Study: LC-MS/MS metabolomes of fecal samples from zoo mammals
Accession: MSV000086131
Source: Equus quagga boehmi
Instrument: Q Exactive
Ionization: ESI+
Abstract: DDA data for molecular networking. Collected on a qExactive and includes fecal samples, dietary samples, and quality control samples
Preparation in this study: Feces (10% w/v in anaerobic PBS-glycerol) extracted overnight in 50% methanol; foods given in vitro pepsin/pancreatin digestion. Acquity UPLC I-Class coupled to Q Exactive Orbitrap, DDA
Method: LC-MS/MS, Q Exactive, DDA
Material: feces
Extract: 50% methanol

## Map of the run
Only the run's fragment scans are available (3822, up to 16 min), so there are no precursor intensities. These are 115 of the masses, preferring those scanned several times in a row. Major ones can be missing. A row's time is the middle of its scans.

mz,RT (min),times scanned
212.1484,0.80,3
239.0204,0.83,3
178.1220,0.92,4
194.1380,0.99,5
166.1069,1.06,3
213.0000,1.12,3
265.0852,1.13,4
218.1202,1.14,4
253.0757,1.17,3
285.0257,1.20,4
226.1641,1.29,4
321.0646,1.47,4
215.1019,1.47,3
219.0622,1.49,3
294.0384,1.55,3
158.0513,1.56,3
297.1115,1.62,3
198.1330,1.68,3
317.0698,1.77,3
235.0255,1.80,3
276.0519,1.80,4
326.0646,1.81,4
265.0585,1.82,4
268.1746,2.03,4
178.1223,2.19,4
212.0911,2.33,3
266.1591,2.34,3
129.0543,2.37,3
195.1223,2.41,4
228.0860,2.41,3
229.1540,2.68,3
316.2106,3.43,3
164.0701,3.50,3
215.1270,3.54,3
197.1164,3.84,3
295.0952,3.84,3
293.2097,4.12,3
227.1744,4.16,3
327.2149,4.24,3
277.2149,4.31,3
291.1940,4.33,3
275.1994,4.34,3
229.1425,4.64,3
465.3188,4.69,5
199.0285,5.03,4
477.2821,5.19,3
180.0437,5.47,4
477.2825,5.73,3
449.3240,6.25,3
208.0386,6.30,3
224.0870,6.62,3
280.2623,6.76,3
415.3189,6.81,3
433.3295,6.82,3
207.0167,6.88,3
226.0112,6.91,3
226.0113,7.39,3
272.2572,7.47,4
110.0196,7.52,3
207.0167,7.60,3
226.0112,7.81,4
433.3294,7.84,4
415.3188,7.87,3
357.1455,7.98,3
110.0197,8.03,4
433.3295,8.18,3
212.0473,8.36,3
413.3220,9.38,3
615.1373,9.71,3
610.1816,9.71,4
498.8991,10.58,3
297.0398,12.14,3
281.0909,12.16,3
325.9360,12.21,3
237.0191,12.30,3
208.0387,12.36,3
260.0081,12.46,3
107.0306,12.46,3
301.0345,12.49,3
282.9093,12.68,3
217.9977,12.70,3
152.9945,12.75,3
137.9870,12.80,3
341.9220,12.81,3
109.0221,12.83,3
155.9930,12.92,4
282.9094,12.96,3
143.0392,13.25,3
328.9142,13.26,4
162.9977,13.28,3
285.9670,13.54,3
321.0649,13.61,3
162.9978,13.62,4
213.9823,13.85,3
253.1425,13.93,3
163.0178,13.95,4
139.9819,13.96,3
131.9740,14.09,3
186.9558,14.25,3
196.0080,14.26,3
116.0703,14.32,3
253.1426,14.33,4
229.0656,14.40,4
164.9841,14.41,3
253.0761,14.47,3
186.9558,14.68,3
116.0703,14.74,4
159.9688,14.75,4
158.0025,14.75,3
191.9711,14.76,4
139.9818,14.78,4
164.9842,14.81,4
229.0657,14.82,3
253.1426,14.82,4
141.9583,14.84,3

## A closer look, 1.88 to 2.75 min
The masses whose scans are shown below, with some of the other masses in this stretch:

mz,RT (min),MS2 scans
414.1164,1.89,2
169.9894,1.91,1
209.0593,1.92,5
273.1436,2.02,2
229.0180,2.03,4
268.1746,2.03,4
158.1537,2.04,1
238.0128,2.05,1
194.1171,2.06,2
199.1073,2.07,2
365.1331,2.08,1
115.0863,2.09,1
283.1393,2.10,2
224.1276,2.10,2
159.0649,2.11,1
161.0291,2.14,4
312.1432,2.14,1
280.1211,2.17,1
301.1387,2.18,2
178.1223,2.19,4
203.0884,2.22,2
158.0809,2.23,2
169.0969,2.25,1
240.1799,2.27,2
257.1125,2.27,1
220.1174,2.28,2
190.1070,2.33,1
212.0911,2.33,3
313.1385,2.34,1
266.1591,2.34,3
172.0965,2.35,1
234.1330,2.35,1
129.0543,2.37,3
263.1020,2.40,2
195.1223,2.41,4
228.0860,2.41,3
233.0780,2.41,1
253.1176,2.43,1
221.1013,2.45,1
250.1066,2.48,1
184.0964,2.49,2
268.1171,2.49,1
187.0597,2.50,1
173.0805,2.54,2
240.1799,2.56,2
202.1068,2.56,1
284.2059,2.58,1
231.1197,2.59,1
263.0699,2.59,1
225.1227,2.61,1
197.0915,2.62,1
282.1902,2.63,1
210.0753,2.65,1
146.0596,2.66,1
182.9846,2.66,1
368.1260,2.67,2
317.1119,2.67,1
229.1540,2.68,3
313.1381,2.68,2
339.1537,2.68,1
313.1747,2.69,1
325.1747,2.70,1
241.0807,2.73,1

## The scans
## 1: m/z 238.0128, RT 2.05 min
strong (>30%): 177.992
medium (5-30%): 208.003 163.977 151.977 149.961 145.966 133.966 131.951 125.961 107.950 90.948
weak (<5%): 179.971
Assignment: Reads as inorganic or metal-containing ion.

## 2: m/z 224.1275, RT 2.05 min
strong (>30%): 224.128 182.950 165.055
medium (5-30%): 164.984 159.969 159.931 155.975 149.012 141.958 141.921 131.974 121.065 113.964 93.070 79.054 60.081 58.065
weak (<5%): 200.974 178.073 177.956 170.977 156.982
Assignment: Tentative composition C12H18NO3+. This scan alone may not settle the call.

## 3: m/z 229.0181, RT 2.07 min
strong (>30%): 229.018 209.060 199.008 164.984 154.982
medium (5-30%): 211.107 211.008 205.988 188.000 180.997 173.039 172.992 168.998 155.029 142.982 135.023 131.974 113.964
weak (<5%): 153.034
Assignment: Probably not a sample metabolite as such: iron adduct ion, FeC5H17O4S+. This scan alone may not settle the call.

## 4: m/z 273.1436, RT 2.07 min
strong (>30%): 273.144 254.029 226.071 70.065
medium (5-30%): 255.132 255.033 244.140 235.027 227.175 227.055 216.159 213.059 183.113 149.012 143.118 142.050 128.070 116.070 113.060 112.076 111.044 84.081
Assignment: Ion formula C12H21N2O5+; adduct and structure open. This scan alone may not settle the call.

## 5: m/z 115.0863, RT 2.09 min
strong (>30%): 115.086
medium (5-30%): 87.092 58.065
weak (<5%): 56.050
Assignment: [M+H]+ of C5H10N2O; best candidate, uncertain: 1,3-Dimethyl-2-imidazolidinone, CN1CCN(C)C1=O.
Peaks:
- 56.050 C3H6N+ (loss of C2H5NO)
- 58.065 C3H8N+ (loss of C2H3NO)
- 87.092 C4H11N2+ (loss of CO)
- 115.086 precursor
Ranked candidates for C5H10N2O [M+H]+:
- 1,3-Dimethyl-2-imidazolidinone, CN1CCN(C)C1=O, p=0.68
- 1-methylpiperazin-2-one, CN1CCNCC1=O, p=0.07
- something else, p=0.25

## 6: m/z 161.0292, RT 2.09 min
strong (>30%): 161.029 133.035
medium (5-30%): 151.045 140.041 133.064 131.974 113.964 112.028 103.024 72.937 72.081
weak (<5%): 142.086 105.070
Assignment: Precursor loses CO to 133.035. No formula scored well. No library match.

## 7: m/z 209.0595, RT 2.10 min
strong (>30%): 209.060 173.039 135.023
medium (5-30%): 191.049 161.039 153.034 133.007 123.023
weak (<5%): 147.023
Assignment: Precursor loses H2O to 191.049, 2 H2O to 173.039. Ranked ion formulas (unconfirmed): C14H9O2+ 0.80. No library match.

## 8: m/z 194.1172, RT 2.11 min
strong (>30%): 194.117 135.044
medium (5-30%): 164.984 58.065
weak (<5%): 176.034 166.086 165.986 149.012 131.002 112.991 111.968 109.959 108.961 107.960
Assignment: Tentative composition C11H16NO2+.
Peaks:
- 58.065 C3H8N+ (loss of C8H8O2)
- 135.044 C8H7O2+ (loss of C3H9N)
- 166.086 C9H12NO2+ (loss of C2H4)
- 194.117 precursor

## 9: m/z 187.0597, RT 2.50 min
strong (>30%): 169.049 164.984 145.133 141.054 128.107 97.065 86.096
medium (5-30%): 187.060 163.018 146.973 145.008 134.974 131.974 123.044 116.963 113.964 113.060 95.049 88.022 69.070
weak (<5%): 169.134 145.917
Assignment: Precursor loses H2O to 169.049, CH2O2 to 141.054, C2H2O3 to 113.060. Fragments with one fitting formula: 169.049 C8H9O4+, 141.054 C7H9O3+, 123.044 C7H7O2+, 113.060 C6H9O2+, 97.065 C6H9O+, 95.049 C6H7O+, 69.070 C5H9+. No formula scored well. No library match.

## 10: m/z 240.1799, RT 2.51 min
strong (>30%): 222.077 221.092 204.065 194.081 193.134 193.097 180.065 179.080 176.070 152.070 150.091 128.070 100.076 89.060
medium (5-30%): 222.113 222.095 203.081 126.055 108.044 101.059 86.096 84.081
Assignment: Ion formula C10H26NO5+; adduct and structure open. This scan alone may not settle the call. Some main peaks are unassigned, so the spectrum may be mixed.

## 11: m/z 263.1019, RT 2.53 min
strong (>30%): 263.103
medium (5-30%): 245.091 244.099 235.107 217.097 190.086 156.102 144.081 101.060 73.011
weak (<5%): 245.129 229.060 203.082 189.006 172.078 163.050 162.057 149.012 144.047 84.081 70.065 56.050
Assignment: Tentative composition C13H15N2O4+.
Peaks:
- 56.050 C3H6N+
- 70.065 C4H8N+ (loss of C9H7NO4)
- 84.081 C5H10N+ (loss of C8H5NO4)
- 101.060 C5H9O2+ (loss of C8H6N2O2)
- 144.081 C10H10N+ (loss of C3H5NO4)
- 163.050 C8H7N2O2+ (loss of C5H8O2)
- 190.086 C11H12NO2+ (loss of C2H3NO2)
- 203.082 C11H11N2O2+ (loss of C2H4O2)
- 217.097 C12H13N2O2+ (loss of CH2O2)
- 229.060 C12H9N2O3+
- 245.091 C13H13N2O3+ (loss of H2O)
- 263.103 precursor

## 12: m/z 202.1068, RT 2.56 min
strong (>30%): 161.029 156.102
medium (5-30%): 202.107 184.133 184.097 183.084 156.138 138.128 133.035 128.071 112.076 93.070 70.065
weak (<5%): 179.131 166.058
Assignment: C9H16NO4+; most likely C9H15NO4 as [M+H]+. No structure assigned.

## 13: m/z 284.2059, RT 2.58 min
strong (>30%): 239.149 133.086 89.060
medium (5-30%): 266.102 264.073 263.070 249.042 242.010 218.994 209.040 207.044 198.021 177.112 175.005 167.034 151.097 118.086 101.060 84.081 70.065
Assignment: C12H30NO6+; most likely C12H26O6 as [M+NH4]+. No structure assigned. This scan alone may not settle the call.
Peaks:
- 89.060 C4H9O2+
- 101.060 C5H9O2+
- 133.086 C6H13O3+
- 151.097 C6H15O4+ (loss of C6H15NO2)
- 239.149 C10H23O6+ (loss of C2H7N)
Ranked candidates for C12H26O6 [M+NH4]+:
- 3,6,9,12,15-Pentaoxaheptadecan-1-ol, CCOCCOCCOCCOCCOCCO, p=0.49
- something else, p=0.51

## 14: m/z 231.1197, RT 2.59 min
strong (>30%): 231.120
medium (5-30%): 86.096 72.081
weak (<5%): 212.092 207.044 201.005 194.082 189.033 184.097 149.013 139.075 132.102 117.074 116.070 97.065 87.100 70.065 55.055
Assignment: Fragments with one fitting formula: 86.096 C5H12N+, 72.081 C4H10N+, 55.055 C4H7+. Commonly read as 86.096 (leucine or isoleucine immonium), though other structures fit. No formula scored well. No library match.

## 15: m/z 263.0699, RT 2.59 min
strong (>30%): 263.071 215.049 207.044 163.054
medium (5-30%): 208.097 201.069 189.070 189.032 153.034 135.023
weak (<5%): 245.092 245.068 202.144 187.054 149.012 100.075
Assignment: Precursor loses C2H2O3 to 189.070. Ranked ion formulas (unconfirmed): C17H11O3+ 0.11. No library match.

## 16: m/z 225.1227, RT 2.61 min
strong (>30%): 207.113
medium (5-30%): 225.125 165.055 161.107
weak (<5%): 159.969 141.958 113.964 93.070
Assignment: C11H17N2O3+; most likely C11H16N2O3 as [M+H]+. No structure assigned.
Peaks:
- 93.070 C7H9+ (loss of C4H8N2O3)
- 161.107 C10H13N2+ (loss of CH2O2 + H2O)
- 165.055 C9H9O3+ (loss of C2H8N2)
- 207.113 C11H15N2O2+ (loss of H2O)
- 225.125 precursor

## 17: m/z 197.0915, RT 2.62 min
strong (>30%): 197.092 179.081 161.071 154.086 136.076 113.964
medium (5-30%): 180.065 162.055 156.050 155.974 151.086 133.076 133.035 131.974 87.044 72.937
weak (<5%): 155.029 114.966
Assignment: Tentative composition C9H13N2O3+. May be an in-source fragment.
Peaks:
- 87.044 C4H7O2+ (loss of C5H6N2O)
- 133.076 C8H9N2+ (loss of CH2O2 + H2O)
- 136.076 C8H10NO+ (loss of CH3NO2)
- 151.086 C8H11N2O+ (loss of CH2O2)
- 154.086 C8H12NO2+ (loss of HNCO)
- 161.071 C9H9N2O+ (loss of 2 H2O)
- 162.055 C9H8NO2+ (loss of H2O + NH3)
- 179.081 C9H11N2O2+ (loss of H2O)
- 180.065 C9H10NO3+ (loss of NH3)
- 197.092 precursor

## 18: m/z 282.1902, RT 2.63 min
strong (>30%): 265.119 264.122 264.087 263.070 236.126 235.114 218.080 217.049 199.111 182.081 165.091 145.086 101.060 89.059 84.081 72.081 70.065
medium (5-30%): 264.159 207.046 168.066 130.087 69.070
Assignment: Ion formula C12H28NO6+; adduct and structure open. This scan alone may not settle the call.

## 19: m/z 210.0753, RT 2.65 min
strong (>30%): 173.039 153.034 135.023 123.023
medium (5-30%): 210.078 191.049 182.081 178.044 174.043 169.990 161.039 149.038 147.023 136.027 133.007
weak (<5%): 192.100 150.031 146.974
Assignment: Probably not a sample metabolite as such: calcium adduct ion, CaC5H15N4ONa+.

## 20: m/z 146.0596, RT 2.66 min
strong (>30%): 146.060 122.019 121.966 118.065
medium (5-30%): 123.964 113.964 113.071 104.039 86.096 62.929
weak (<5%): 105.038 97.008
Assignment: Ion formula C9H8NO+; adduct and structure open. This scan alone may not settle the call.

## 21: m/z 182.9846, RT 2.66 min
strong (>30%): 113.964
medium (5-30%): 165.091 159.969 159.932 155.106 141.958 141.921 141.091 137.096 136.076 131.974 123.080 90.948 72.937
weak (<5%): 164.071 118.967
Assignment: Probably not a sample metabolite as such: iron adduct ion, FeC5H7N2O2+. This scan alone may not settle the call.

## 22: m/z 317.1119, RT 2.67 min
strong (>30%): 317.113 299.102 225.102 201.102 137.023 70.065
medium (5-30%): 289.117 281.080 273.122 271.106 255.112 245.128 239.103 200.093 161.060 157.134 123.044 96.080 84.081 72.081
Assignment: Tentative composition C16H17N2O5+.
Peaks:
- 70.065 C4H8N+
- 72.081 C4H10N+
- 84.081 C5H10N+
- 96.080 C6H10N+
- 123.044 C7H7O2+ (loss of C9H10N2O3)
- 137.023 C7H5O3+ (loss of C9H12N2O2)
- 161.060 C10H9O2+ (loss of C6H8N2O3)
- 200.093 C12H12N2O+•
- 201.102 C12H13N2O+ (loss of C4H4O4)
- 225.102 C14H13N2O+ (loss of C2H4O4)
- 245.128 C14H17N2O2+ (loss of C2O3)
- 255.112 C15H15N2O2+ (loss of CH2O3)
- 273.122 C15H17N2O3+ (loss of CO2)
- 289.117 C15H17N2O4+ (loss of CO)
- 299.102 C16H15N2O4+ (loss of H2O)
- 317.113 precursor

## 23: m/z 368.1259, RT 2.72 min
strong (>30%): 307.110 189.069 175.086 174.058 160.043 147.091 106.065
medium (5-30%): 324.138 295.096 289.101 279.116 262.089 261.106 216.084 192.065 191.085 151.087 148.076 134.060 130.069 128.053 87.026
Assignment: [M+H]+ of C16H21N3O5S; a weak lead is CC1(C)SC(C(NC(=O)C(N)c2ccccc2)C(=O)O)NC1C(=O)O or something close to it.
Peaks:
- 87.026 C4H7S+
- 106.065 C7H8N+
- 128.053 C6H10NS+
- 130.069 C6H12NS+
- 134.060 C8H8NO+
- 147.091 C9H11N2+
- 148.076 C9H10NO+
- 151.087 C8H11N2O+
- 160.043 C6H10NO2S+
- 174.058 C7H12NO2S+ (loss of C9H10N2O3)
- 175.086 C10H11N2O+ (loss of C6H11NO4S)
- 192.065 C10H10NO3+ (loss of C6H12N2O2S)
- 216.084 C13H14NS+ (loss of C3H8N2O5)
- 261.106 C14H17N2OS+ (loss of C2H5NO4)
- 262.089 C14H16NO2S+ (loss of C2H6N2O3)
- 279.116 C14H19N2O2S+ (loss of C2H3NO3)
- 289.101 C15H17N2O2S+ (loss of CH5NO3)
- 307.110 C15H19N2O3S+ (loss of CH3NO2)
- 324.138 C15H22N3O3S+ (loss of CO2)

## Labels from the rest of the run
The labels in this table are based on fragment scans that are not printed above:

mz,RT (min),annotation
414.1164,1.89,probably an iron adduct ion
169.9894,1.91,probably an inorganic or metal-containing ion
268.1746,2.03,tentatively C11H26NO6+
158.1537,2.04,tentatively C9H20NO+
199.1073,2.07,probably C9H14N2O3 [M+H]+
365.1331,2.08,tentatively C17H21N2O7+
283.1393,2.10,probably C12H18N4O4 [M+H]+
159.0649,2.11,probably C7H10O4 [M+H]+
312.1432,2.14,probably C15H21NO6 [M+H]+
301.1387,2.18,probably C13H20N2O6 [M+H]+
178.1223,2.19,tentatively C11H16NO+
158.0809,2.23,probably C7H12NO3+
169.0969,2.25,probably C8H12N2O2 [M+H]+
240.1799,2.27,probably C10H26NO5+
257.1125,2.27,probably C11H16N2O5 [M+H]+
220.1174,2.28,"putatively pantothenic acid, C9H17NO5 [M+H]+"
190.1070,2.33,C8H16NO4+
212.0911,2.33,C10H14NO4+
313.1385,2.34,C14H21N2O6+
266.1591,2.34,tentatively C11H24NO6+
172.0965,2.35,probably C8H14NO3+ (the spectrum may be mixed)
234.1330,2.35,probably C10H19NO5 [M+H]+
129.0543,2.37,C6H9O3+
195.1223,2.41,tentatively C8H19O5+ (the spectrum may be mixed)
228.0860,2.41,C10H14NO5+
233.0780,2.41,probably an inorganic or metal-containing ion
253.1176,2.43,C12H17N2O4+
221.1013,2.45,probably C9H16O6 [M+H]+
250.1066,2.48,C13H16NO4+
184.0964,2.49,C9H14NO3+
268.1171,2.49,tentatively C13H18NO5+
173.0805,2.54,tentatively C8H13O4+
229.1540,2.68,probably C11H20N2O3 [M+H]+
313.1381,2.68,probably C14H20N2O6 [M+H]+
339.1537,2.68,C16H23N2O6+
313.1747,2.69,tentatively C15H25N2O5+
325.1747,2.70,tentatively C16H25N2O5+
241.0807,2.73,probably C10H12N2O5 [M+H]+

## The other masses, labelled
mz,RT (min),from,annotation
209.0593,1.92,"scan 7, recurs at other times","not assigned (perhaps background, or a peak's tail)"
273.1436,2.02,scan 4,probably C12H21N2O5+
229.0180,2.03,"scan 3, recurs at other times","probably an iron adduct ion (perhaps background, or a peak's tail)"
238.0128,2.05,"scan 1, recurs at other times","probably an inorganic or metal-containing ion (perhaps background, or a peak's tail)"
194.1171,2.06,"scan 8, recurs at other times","tentatively C11H16NO2+ (perhaps background, or a peak's tail)"
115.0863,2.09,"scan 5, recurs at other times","tentatively 1,3-Dimethyl-2-imidazolidinone, C5H10N2O [M+H]+ (perhaps background, or a peak's tail)"
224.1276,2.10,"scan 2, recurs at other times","tentatively C12H18NO3+ (perhaps background, or a peak's tail)"
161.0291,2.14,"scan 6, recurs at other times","not assigned (perhaps background, or a peak's tail)"
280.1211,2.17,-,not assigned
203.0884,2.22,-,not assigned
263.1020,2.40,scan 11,tentatively C13H15N2O4+
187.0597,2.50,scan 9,not assigned
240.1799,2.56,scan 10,probably C10H26NO5+ (the spectrum may be mixed)
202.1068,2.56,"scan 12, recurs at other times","probably C9H15NO4 [M+H]+ (perhaps background, or a peak's tail)"
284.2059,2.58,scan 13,probably C12H26O6 [M+NH4]+
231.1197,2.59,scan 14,not assigned
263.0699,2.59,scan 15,not assigned
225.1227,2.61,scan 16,probably C11H16N2O3 [M+H]+
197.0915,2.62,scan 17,tentatively C9H13N2O3+
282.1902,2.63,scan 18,probably C12H28NO6+
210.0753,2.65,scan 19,probably a calcium adduct ion
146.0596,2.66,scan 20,probably C9H8NO+
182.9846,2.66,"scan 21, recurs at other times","probably an iron adduct ion (perhaps background, or a peak's tail)"
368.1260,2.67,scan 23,"tentatively CC1(C)SC(C(NC(=O)C(N)c2ccccc2)C(=O)O)NC1C(=O)O or an isomer, C16H21N3O5S [M+H]+"
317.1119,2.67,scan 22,tentatively C16H17N2O5+